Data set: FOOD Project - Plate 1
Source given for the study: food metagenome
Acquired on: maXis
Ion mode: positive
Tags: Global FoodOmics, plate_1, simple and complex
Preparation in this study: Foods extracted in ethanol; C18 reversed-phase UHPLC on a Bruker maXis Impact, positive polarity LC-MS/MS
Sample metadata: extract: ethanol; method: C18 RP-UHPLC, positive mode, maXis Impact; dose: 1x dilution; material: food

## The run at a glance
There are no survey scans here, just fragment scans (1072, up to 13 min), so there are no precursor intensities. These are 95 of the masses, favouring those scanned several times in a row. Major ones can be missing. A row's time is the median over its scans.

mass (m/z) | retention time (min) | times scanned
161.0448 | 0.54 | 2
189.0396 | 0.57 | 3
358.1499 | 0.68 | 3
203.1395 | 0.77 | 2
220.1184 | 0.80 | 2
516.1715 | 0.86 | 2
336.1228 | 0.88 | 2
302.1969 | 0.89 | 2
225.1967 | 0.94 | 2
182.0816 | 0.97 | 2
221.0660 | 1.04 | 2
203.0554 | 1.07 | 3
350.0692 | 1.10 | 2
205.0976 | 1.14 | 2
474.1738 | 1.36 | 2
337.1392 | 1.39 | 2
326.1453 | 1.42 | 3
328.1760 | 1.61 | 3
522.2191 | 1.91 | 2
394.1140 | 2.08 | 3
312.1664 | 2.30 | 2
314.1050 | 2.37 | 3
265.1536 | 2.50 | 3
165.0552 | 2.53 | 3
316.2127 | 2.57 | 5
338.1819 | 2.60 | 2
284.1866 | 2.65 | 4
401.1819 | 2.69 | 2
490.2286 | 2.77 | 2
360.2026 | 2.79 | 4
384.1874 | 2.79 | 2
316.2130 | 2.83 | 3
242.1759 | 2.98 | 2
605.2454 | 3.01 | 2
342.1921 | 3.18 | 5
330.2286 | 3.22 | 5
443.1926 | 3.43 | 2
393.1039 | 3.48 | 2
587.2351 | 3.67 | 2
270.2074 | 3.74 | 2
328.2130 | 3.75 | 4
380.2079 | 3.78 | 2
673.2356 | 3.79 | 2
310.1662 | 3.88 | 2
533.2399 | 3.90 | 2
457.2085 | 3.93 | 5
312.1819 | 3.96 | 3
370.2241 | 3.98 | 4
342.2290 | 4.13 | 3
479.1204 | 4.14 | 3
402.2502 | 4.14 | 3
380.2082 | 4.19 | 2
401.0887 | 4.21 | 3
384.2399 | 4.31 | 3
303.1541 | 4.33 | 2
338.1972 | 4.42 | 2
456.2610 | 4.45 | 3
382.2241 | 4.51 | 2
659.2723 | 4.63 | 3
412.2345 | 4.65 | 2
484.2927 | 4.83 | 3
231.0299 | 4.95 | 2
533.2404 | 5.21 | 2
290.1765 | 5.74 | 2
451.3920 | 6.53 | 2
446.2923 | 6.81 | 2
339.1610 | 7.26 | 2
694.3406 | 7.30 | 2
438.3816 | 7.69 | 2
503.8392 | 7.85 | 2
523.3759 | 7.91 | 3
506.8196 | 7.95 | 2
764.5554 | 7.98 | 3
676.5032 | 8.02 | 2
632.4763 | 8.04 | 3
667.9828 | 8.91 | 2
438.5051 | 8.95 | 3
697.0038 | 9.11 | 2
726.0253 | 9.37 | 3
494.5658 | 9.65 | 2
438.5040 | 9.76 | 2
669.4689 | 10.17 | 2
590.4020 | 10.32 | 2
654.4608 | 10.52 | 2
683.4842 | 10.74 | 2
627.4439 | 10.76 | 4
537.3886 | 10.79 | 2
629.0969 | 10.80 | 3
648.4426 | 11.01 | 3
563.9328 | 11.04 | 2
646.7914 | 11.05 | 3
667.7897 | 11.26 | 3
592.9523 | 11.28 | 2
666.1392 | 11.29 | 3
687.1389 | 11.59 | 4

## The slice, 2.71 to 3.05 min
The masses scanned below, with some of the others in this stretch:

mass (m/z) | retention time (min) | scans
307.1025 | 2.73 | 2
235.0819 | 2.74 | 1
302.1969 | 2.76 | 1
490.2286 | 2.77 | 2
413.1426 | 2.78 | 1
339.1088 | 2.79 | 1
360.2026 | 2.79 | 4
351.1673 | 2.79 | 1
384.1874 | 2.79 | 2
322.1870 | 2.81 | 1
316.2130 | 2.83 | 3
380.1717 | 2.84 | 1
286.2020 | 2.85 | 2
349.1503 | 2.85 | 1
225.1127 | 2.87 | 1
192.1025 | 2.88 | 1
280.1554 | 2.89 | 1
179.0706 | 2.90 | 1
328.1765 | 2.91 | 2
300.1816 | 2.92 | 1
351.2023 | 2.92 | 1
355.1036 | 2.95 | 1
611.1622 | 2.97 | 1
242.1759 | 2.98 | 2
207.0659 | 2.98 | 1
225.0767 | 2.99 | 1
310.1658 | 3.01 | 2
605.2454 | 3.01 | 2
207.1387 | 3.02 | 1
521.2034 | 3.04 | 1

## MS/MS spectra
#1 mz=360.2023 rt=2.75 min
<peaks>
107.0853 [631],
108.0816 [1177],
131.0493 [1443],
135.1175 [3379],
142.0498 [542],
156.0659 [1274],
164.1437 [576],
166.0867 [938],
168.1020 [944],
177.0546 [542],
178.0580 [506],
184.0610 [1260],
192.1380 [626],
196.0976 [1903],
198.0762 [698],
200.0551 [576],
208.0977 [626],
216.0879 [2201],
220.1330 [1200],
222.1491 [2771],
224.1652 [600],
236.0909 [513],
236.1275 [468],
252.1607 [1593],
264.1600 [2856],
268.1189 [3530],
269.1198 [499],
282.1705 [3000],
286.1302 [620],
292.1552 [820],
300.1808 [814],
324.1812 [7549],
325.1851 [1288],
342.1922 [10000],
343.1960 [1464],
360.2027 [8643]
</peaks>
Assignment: Tentative composition C17H30NO7+.
Fragment ions:
  107.0853 C8H11+
  108.0816 C7H10N+
  131.0493 C9H7O+
  135.1175 C10H15+
  142.0498 C6H8NO3+
  156.0659 C7H10NO3+
  164.1437 C11H18N+
  166.0867 C9H12NO2+
  168.1020 C9H14NO2+
  177.0546 C10H9O3+
  184.0610 C8H10NO4+
  192.1380 C12H18NO+
  196.0976 C10H14NO3+
  198.0762 C9H12NO4+
  200.0551 C8H10NO5+
  216.0879 C9H14NO5+
  222.1491 C13H20NO2+
  224.1652 C13H22NO2+
  252.1607 C14H22NO3+
  264.1600 C15H22NO3+
  282.1705 C15H24NO4+
  286.1302 C13H20NO6+
  292.1552 C16H22NO4+
  300.1808 C15H26NO5+
  324.1812 C17H26NO5+
  342.1922 C17H28NO6+
  360.2027 C17H30NO7+ (precursor)

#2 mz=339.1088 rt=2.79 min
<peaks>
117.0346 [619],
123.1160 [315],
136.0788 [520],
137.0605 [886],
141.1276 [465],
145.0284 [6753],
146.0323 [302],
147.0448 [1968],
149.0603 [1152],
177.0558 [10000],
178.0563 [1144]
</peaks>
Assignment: Tentative composition C16H19O8+.
Fragment ions:
  117.0346 C8H5O+
  137.0605 C8H9O2+
  145.0284 C9H5O2+
  147.0448 C9H7O2+
  149.0603 C9H9O2+
  177.0558 C10H9O3+

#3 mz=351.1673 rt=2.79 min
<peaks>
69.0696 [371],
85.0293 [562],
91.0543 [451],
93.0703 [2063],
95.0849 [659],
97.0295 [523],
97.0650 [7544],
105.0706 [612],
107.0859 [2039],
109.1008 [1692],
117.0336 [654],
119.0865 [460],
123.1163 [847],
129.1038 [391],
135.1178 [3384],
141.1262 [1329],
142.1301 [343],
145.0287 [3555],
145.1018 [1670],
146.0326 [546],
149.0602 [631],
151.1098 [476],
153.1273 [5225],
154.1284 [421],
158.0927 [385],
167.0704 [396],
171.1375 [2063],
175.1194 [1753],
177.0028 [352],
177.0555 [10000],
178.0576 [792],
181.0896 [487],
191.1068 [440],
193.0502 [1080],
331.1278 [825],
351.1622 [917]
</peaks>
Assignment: Small ions: 145.1018 C11H13+, 135.1178 C10H15+, 107.0859 C8H11+, 105.0706 C8H9+, 97.0295 C5H5O2+, 93.0703 C7H9+, 85.0293 C4H5O2+.

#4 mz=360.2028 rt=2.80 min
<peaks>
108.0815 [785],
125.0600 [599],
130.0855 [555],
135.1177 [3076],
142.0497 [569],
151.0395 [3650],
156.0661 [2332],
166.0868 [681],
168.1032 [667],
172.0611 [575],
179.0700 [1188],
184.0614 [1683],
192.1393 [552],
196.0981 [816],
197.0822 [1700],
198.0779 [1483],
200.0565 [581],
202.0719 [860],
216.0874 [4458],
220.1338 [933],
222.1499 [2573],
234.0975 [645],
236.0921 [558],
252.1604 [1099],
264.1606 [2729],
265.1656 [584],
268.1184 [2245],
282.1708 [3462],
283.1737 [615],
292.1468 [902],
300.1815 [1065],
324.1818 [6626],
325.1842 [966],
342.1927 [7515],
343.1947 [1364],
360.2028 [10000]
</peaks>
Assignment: Tentative composition C17H30NO7+.
Fragment ions:
  108.0815 C7H10N+
  125.0600 C7H9O2+
  135.1177 C10H15+
  142.0497 C6H8NO3+
  151.0395 C8H7O3+
  156.0661 C7H10NO3+
  166.0868 C9H12NO2+
  168.1032 C9H14NO2+
  172.0611 C7H10NO4+
  179.0700 C10H11O3+
  184.0614 C8H10NO4+
  192.1393 C12H18NO+
  196.0981 C10H14NO3+
  197.0822 C10H13O4+
  198.0779 C9H12NO4+
  200.0565 C8H10NO5+
  202.0719 C8H12NO5+
  216.0874 C9H14NO5+
  222.1499 C13H20NO2+
  234.0975 C9H16NO6+
  252.1604 C14H22NO3+
  264.1606 C15H22NO3+
  282.1708 C15H24NO4+
  300.1815 C15H26NO5+
  324.1818 C17H26NO5+
  342.1927 C17H28NO6+
  360.2028 C17H30NO7+ (precursor)

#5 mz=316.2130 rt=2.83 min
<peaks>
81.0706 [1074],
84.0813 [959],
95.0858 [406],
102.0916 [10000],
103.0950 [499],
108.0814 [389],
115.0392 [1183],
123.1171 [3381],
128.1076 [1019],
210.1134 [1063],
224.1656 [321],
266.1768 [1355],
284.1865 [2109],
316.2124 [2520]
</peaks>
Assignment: Ion C16H30NO5+, likely [M+H]+ of C16H29NO5; structure open.
Structure candidates for C16H29NO5 [M+H]+, most likely first:
  COC(=O)CCC(=O)OCCN1C(C)(C)CC(O)CC1(C)C 0.11
  CC1(C)CC(OC(=O)CCCC(=O)O)CC(C)(C)N1CCO (in silico) 0.03
  COC(=O)CCC(=O)OC1CC(C)(C)N(CCO)C(C)(C)C1 (in silico) 0.03
  other 0.83
Fragment ions:
  81.0706 C6H9+
  84.0813 C5H10N+
  95.0858 C7H11+
  102.0916 C5H12NO+
  115.0392 C5H7O3+
  123.1171 C9H15+
  128.1076 C7H14NO+
  266.1768 C15H24NO3+
  284.1865 C15H26NO4+
  316.2124 C16H30NO5+ (precursor)

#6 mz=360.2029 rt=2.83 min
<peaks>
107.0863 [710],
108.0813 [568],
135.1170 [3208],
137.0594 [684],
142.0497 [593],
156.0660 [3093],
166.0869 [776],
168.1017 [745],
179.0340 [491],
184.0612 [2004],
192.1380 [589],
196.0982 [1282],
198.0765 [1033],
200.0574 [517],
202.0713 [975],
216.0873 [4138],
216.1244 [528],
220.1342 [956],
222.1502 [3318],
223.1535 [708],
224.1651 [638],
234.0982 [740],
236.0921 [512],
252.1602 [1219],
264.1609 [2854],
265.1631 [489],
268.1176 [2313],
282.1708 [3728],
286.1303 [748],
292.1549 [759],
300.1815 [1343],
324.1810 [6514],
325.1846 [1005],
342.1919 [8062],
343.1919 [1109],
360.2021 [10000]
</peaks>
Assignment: Tentative composition C17H30NO7+.
Fragment ions:
  107.0863 C8H11+
  108.0813 C7H10N+
  135.1170 C10H15+
  137.0594 C8H9O2+
  142.0497 C6H8NO3+
  156.0660 C7H10NO3+
  166.0869 C9H12NO2+
  168.1017 C9H14NO2+
  179.0340 C9H7O4+
  184.0612 C8H10NO4+
  192.1380 C12H18NO+
  196.0982 C10H14NO3+
  198.0765 C9H12NO4+
  200.0574 C8H10NO5+
  202.0713 C8H12NO5+
  216.0873 C9H14NO5+
  216.1244 C10H18NO4+
  222.1502 C13H20NO2+
  224.1651 C13H22NO2+
  234.0982 C9H16NO6+
  252.1602 C14H22NO3+
  264.1609 C15H22NO3+
  282.1708 C15H24NO4+
  286.1303 C13H20NO6+
  292.1549 C16H22NO4+
  300.1815 C15H26NO5+
  324.1810 C17H26NO5+
  342.1919 C17H28NO6+
  360.2021 C17H30NO7+ (precursor)

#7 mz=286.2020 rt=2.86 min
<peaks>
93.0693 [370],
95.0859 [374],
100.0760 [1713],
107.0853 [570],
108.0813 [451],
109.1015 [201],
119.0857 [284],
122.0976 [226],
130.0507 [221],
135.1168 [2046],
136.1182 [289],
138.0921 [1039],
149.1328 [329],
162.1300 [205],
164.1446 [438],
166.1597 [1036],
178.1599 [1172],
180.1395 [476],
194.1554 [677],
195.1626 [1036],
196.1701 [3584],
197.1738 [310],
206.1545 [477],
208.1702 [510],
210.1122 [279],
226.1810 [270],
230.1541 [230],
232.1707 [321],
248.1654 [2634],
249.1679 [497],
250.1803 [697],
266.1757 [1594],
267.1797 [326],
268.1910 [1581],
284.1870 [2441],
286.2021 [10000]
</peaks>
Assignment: The ion is C15H28NO4+.
Fragment ions:
  93.0693 C7H9+
  95.0859 C7H11+
  100.0760 C5H10NO+
  107.0853 C8H11+
  108.0813 C7H10N+
  109.1015 C8H13+
  119.0857 C9H11+
  122.0976 C8H12N+
  130.0507 C5H8NO3+
  135.1168 C10H15+
  138.0921 C8H12NO+
  149.1328 C11H17+
  164.1446 C11H18N+
  166.1597 C11H20N+
  178.1599 C12H20N+
  180.1395 C11H18NO+
  194.1554 C12H20NO+
  196.1701 C12H22NO+
  206.1545 C13H20NO+
  208.1702 C13H22NO+
  226.1810 C13H24NO2+
  232.1707 C15H22NO+
  250.1803 C15H24NO2+
  268.1910 C15H26NO3+
  286.2021 C15H28NO4+ (precursor)

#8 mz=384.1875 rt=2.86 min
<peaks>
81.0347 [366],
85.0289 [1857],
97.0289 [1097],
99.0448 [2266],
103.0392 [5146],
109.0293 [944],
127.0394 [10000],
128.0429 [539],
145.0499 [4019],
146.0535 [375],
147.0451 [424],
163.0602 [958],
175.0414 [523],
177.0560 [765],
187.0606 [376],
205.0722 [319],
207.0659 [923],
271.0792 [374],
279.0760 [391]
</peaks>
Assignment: Ion C15H30NO10+, likely [M+NH4]+ of C15H26O10; structure open.
Structure candidates for C15H26O10 [M+NH4]+, most likely first:
  CC(C)OC1OC(COC(=O)CC(C)(O)CC(=O)O)C(O)C(O)C1O 0.22
  CC(C)OC1OC(CO)C(OC(=O)CC(C)(O)CC(=O)O)C(O)C1O 0.13
  other 0.65
Fragment ions:
  85.0289 C4H5O2+
  97.0289 C5H5O2+
  99.0448 C5H7O2+
  103.0392 C4H7O3+
  109.0293 C6H5O2+
  127.0394 C6H7O3+
  145.0499 C6H9O4+
  147.0451 C9H7O2+
  163.0602 C6H11O5+
  177.0560 C10H9O3+
  207.0659 C11H11O4+

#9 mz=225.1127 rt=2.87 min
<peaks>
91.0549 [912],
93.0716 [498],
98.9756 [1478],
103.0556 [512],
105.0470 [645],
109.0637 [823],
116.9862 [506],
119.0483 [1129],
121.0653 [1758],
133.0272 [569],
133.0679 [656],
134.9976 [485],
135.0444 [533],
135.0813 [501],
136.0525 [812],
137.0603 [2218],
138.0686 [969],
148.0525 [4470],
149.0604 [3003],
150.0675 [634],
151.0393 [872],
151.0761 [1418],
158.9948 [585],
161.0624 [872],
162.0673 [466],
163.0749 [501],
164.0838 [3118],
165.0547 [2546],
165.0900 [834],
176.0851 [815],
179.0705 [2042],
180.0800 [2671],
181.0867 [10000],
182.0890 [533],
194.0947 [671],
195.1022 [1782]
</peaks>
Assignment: Ion C12H17O4+, likely [M+H]+ of C12H16O4; structure open.
Structure candidates for C12H16O4 [M+H]+, most likely first:
  3-(3,4,5-trimethoxyphenyl)propanal, COc1cc(CCC=O)cc(OC)c1OC 0.13
  other 0.87
Fragment ions:
  91.0549 C7H7+
  103.0556 C8H7+
  121.0653 C8H9O+
  135.0444 C8H7O2+
  135.0813 C9H11O+
  137.0603 C8H9O2+
  148.0525 C9H8O2+•
  149.0604 C9H9O2+
  151.0393 C8H7O3+
  151.0761 C9H11O2+
  163.0749 C10H11O2+
  164.0838 C10H12O2+•
  165.0547 C9H9O3+
  179.0705 C10H11O3+
  180.0800 C10H12O3+•
  181.0867 C10H13O3+
  195.1022 C11H15O3+

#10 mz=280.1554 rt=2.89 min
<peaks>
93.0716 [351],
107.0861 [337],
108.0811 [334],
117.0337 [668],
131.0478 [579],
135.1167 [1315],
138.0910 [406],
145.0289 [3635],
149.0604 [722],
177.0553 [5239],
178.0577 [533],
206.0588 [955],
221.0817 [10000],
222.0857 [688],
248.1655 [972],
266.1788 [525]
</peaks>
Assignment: [M]+ of C15H22NO4, probably Feruloylcholine, COc1cc(C=CC(=O)OCC[N+](C)(C)C)ccc1O.
Structure candidates for C15H22NO4 [M]+, most likely first:
  Feruloylcholine, COc1cc(C=CC(=O)OCC[N+](C)(C)C)ccc1O 0.75
  COc1ccc(C=CC(=O)OCC[N+](C)(C)C)cc1O 0.05
  other 0.20
Fragment ions:
  117.0337 C8H5O+
  135.1167 C10H15+
  138.0910 C8H12NO+
  145.0289 C9H5O2+
  149.0604 C9H9O2+ (*C=Cc1ccc(O)c(OC)c1)
  177.0553 C10H9O3+ feruloyl acylium
  221.0817 C12H13O4+ (*CCOC(=O)C=Cc1ccc(O)c(OC)c1)

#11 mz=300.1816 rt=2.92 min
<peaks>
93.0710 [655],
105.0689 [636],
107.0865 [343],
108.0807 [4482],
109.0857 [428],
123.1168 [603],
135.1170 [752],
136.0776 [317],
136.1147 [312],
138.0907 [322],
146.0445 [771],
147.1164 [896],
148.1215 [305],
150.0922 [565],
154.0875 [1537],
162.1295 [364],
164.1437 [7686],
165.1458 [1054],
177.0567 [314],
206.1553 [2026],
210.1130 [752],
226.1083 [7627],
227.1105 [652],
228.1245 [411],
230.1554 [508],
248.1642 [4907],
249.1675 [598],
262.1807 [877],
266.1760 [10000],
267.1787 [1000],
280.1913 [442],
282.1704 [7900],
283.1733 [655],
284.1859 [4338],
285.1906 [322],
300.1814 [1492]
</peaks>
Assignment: Tentative composition C15H26NO5+.
Fragment ions:
  93.0710 C7H9+
  108.0807 C7H10N+
  123.1168 C9H15+
  135.1170 C10H15+
  146.0445 C5H8NO4+
  147.1164 C11H15+
  150.0922 C9H12NO+
  154.0875 C8H12NO2+
  164.1437 C11H18N+
  206.1553 C13H20NO+
  210.1130 C11H16NO3+
  226.1083 C11H16NO4+
  228.1245 C11H18NO4+
  282.1704 C15H24NO4+
  300.1814 C15H26NO5+ (precursor)

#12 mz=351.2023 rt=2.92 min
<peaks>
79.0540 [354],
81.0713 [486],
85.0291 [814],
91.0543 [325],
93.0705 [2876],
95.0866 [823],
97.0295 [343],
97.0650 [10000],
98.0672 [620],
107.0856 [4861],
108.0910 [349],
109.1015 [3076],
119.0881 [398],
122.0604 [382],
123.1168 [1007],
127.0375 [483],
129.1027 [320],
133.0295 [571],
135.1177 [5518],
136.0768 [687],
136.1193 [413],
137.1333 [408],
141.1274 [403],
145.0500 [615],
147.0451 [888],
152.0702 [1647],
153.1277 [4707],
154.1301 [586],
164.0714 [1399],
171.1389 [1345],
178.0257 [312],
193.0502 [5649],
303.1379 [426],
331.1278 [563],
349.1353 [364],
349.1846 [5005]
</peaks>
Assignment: Tentative composition C16H31O8+.
Fragment ions:
  81.0713 C6H9+
  85.0291 C4H5O2+
  93.0705 C7H9+
  95.0866 C7H11+
  97.0650 C6H9O+
  107.0856 C8H11+
  109.1015 C8H13+
  123.1168 C9H15+
  133.0295 C8H5O2+
  135.1177 C10H15+
  137.1333 C10H17+
  141.1274 C9H17O+
  145.0500 C6H9O4+
  147.0451 C9H7O2+
  153.1277 C10H17O+
  171.1389 C10H19O2+
  193.0502 C10H9O4+

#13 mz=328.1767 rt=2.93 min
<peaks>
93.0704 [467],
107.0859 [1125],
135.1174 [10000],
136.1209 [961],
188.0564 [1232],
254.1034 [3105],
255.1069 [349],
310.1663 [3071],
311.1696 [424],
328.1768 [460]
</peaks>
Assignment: Ion C16H26NO6+, likely [M+H]+ of C16H25NO6; structure open.
Fragment ions:
  93.0704 C7H9+
  107.0859 C8H11+
  135.1174 C10H15+
  188.0564 C7H10NO5+
  254.1034 C12H16NO5+
  310.1663 C16H24NO5+
  328.1768 C16H26NO6+ (precursor)

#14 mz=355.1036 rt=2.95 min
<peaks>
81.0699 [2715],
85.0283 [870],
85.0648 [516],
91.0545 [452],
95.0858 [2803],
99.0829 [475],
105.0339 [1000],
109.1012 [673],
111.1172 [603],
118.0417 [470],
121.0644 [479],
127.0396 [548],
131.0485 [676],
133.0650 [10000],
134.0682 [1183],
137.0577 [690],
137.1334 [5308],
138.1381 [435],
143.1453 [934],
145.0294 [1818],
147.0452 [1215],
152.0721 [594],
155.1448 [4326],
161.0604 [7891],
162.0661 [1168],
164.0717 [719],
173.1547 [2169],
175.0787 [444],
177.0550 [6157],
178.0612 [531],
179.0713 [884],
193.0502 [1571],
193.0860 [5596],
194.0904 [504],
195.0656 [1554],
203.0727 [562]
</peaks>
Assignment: Tentative composition C16H19O9+.
Fragment ions:
  81.0699 C6H9+
  85.0283 C4H5O2+
  85.0648 C5H9O+
  91.0545 C7H7+
  95.0858 C7H11+
  105.0339 C7H5O+
  109.1012 C8H13+
  111.1172 C8H15+
  121.0644 C8H9O+
  127.0396 C6H7O3+
  133.0650 C9H9O+
  145.0294 C9H5O2+
  147.0452 C9H7O2+
  161.0604 C10H9O2+
  177.0550 C10H9O3+
  179.0713 C10H11O3+
  193.0502 C10H9O4+
  193.0860 C11H13O3+
  195.0656 C10H11O4+

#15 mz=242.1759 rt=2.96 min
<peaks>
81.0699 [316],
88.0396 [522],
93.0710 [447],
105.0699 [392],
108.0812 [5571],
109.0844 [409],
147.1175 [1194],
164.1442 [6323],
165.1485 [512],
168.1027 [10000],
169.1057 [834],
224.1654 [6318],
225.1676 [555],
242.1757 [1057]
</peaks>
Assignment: Ion C13H24NO3+, likely [M+H]+ of C13H23NO3; structure open. Class: Carboxylic acids and derivatives.
Fragment ions:
  88.0396 C3H6NO2+
  93.0710 C7H9+
  108.0812 C7H10N+
  147.1175 C11H15+
  164.1442 C11H18N+
  168.1027 C9H14NO2+
  224.1654 C13H22NO2+
  242.1757 C13H24NO3+ (precursor)

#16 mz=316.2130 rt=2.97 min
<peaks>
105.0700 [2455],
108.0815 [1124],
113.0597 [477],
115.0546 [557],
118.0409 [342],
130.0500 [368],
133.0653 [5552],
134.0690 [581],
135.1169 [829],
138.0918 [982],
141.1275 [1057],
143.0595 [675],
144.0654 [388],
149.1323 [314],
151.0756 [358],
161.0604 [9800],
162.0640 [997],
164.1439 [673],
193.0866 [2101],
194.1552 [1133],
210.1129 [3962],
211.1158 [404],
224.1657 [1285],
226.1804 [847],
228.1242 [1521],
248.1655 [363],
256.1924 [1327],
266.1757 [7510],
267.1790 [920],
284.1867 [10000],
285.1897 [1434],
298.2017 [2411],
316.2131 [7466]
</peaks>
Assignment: Tentative composition C16H30NO5+.
Fragment ions:
  105.0700 C8H9+
  108.0815 C7H10N+
  113.0597 C6H9O2+
  115.0546 C9H7+
  133.0653 C9H9O+
  135.1169 C10H15+
  138.0918 C8H12NO+
  141.1275 C9H17O+
  161.0604 C10H9O2+
  164.1439 C11H18N+
  194.1552 C12H20NO+
  224.1657 C13H22NO2+
  226.1804 C13H24NO2+
  228.1242 C11H18NO4+
  256.1924 C14H26NO3+
  266.1757 C15H24NO3+
  284.1867 C15H26NO4+
  298.2017 C16H28NO4+
  316.2131 C16H30NO5+ (precursor)

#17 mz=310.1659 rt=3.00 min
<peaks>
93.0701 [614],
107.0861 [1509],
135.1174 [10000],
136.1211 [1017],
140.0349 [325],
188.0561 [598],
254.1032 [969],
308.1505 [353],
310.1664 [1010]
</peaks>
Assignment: Tentative composition C16H24NO5+.
Fragment ions:
  93.0701 C7H9+
  107.0861 C8H11+
  135.1174 C10H15+
  188.0561 C7H10NO5+
  254.1032 C12H16NO5+
  310.1664 C16H24NO5+ (precursor)

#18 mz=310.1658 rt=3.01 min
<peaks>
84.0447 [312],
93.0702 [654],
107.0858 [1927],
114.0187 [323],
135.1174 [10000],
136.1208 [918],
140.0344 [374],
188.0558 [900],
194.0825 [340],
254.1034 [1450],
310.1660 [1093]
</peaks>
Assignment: Tentative composition C16H24NO5+.
Fragment ions:
  93.0702 C7H9+
  107.0858 C8H11+
  135.1174 C10H15+
  188.0558 C7H10NO5+
  254.1034 C12H16NO5+
  310.1660 C16H24NO5+ (precursor)

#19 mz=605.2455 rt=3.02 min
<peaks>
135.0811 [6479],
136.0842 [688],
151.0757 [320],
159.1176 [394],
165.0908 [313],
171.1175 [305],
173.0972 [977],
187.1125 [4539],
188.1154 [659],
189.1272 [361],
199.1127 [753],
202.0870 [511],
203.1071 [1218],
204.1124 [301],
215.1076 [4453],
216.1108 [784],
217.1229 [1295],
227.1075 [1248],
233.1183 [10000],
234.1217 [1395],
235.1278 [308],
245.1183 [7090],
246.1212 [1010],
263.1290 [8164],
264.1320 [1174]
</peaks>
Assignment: The ion is C27H41O15+.
Fragment ions:
  135.0811 C9H11O+
  173.0972 C12H13O+
  187.1125 C13H15O+
  199.1127 C14H15O+
  203.1071 C13H15O2+
  215.1076 C14H15O2+
  217.1229 C14H17O2+
  227.1075 C15H15O2+
  233.1183 C14H17O3+
  245.1183 C15H17O3+
  263.1290 C15H19O4+

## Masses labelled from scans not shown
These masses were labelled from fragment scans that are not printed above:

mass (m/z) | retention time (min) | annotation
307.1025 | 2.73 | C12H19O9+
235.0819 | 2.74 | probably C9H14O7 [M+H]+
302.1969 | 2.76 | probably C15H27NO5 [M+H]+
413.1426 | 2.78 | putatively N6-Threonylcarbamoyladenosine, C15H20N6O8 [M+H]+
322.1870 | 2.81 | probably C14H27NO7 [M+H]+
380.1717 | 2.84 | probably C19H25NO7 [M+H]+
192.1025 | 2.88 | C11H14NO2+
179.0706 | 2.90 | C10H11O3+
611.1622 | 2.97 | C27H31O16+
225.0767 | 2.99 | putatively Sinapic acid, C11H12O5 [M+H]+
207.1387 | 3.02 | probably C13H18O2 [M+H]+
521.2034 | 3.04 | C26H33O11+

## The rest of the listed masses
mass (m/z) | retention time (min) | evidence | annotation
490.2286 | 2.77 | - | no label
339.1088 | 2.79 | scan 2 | tentatively C16H19O8+
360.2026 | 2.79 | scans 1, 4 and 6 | tentatively C17H30NO7+
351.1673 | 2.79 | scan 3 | no label
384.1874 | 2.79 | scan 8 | probably C15H26O10 [M+NH4]+
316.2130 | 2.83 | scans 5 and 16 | probably C16H29NO5 [M+H]+
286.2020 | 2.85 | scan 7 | C15H28NO4+
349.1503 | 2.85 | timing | probably [M+H-H2O]+ of the molecule that gives 384.1874 (C15H26O10)
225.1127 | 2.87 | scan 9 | probably C12H16O4 [M+H]+
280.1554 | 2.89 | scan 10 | likely Feruloylcholine, C15H22NO4 [M]+
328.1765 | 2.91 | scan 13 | probably C16H25NO6 [M+H]+
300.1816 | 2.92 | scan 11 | tentatively C15H26NO5+
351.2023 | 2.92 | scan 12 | tentatively C16H31O8+
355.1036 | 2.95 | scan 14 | tentatively C16H19O9+
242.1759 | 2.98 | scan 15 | probably C13H23NO3 [M+H]+
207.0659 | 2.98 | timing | probably [M+H-H2O]+ of the molecule that gives 225.0767 (putatively Sinapic acid)
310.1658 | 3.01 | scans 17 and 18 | tentatively C16H24NO5+
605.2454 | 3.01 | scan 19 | C27H41O15+

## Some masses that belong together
- At 2.79 min, 2 masses probably come from one molecule, C15H26O10: 384.1874 [M+NH4]+ and 349.1503 [M+H-H2O]+.
- At 2.99 min, 2 masses probably come from one molecule, putatively Sinapic acid (C11H12O5): 225.0767 [M+H]+ and 207.0659 [M+H-H2O]+.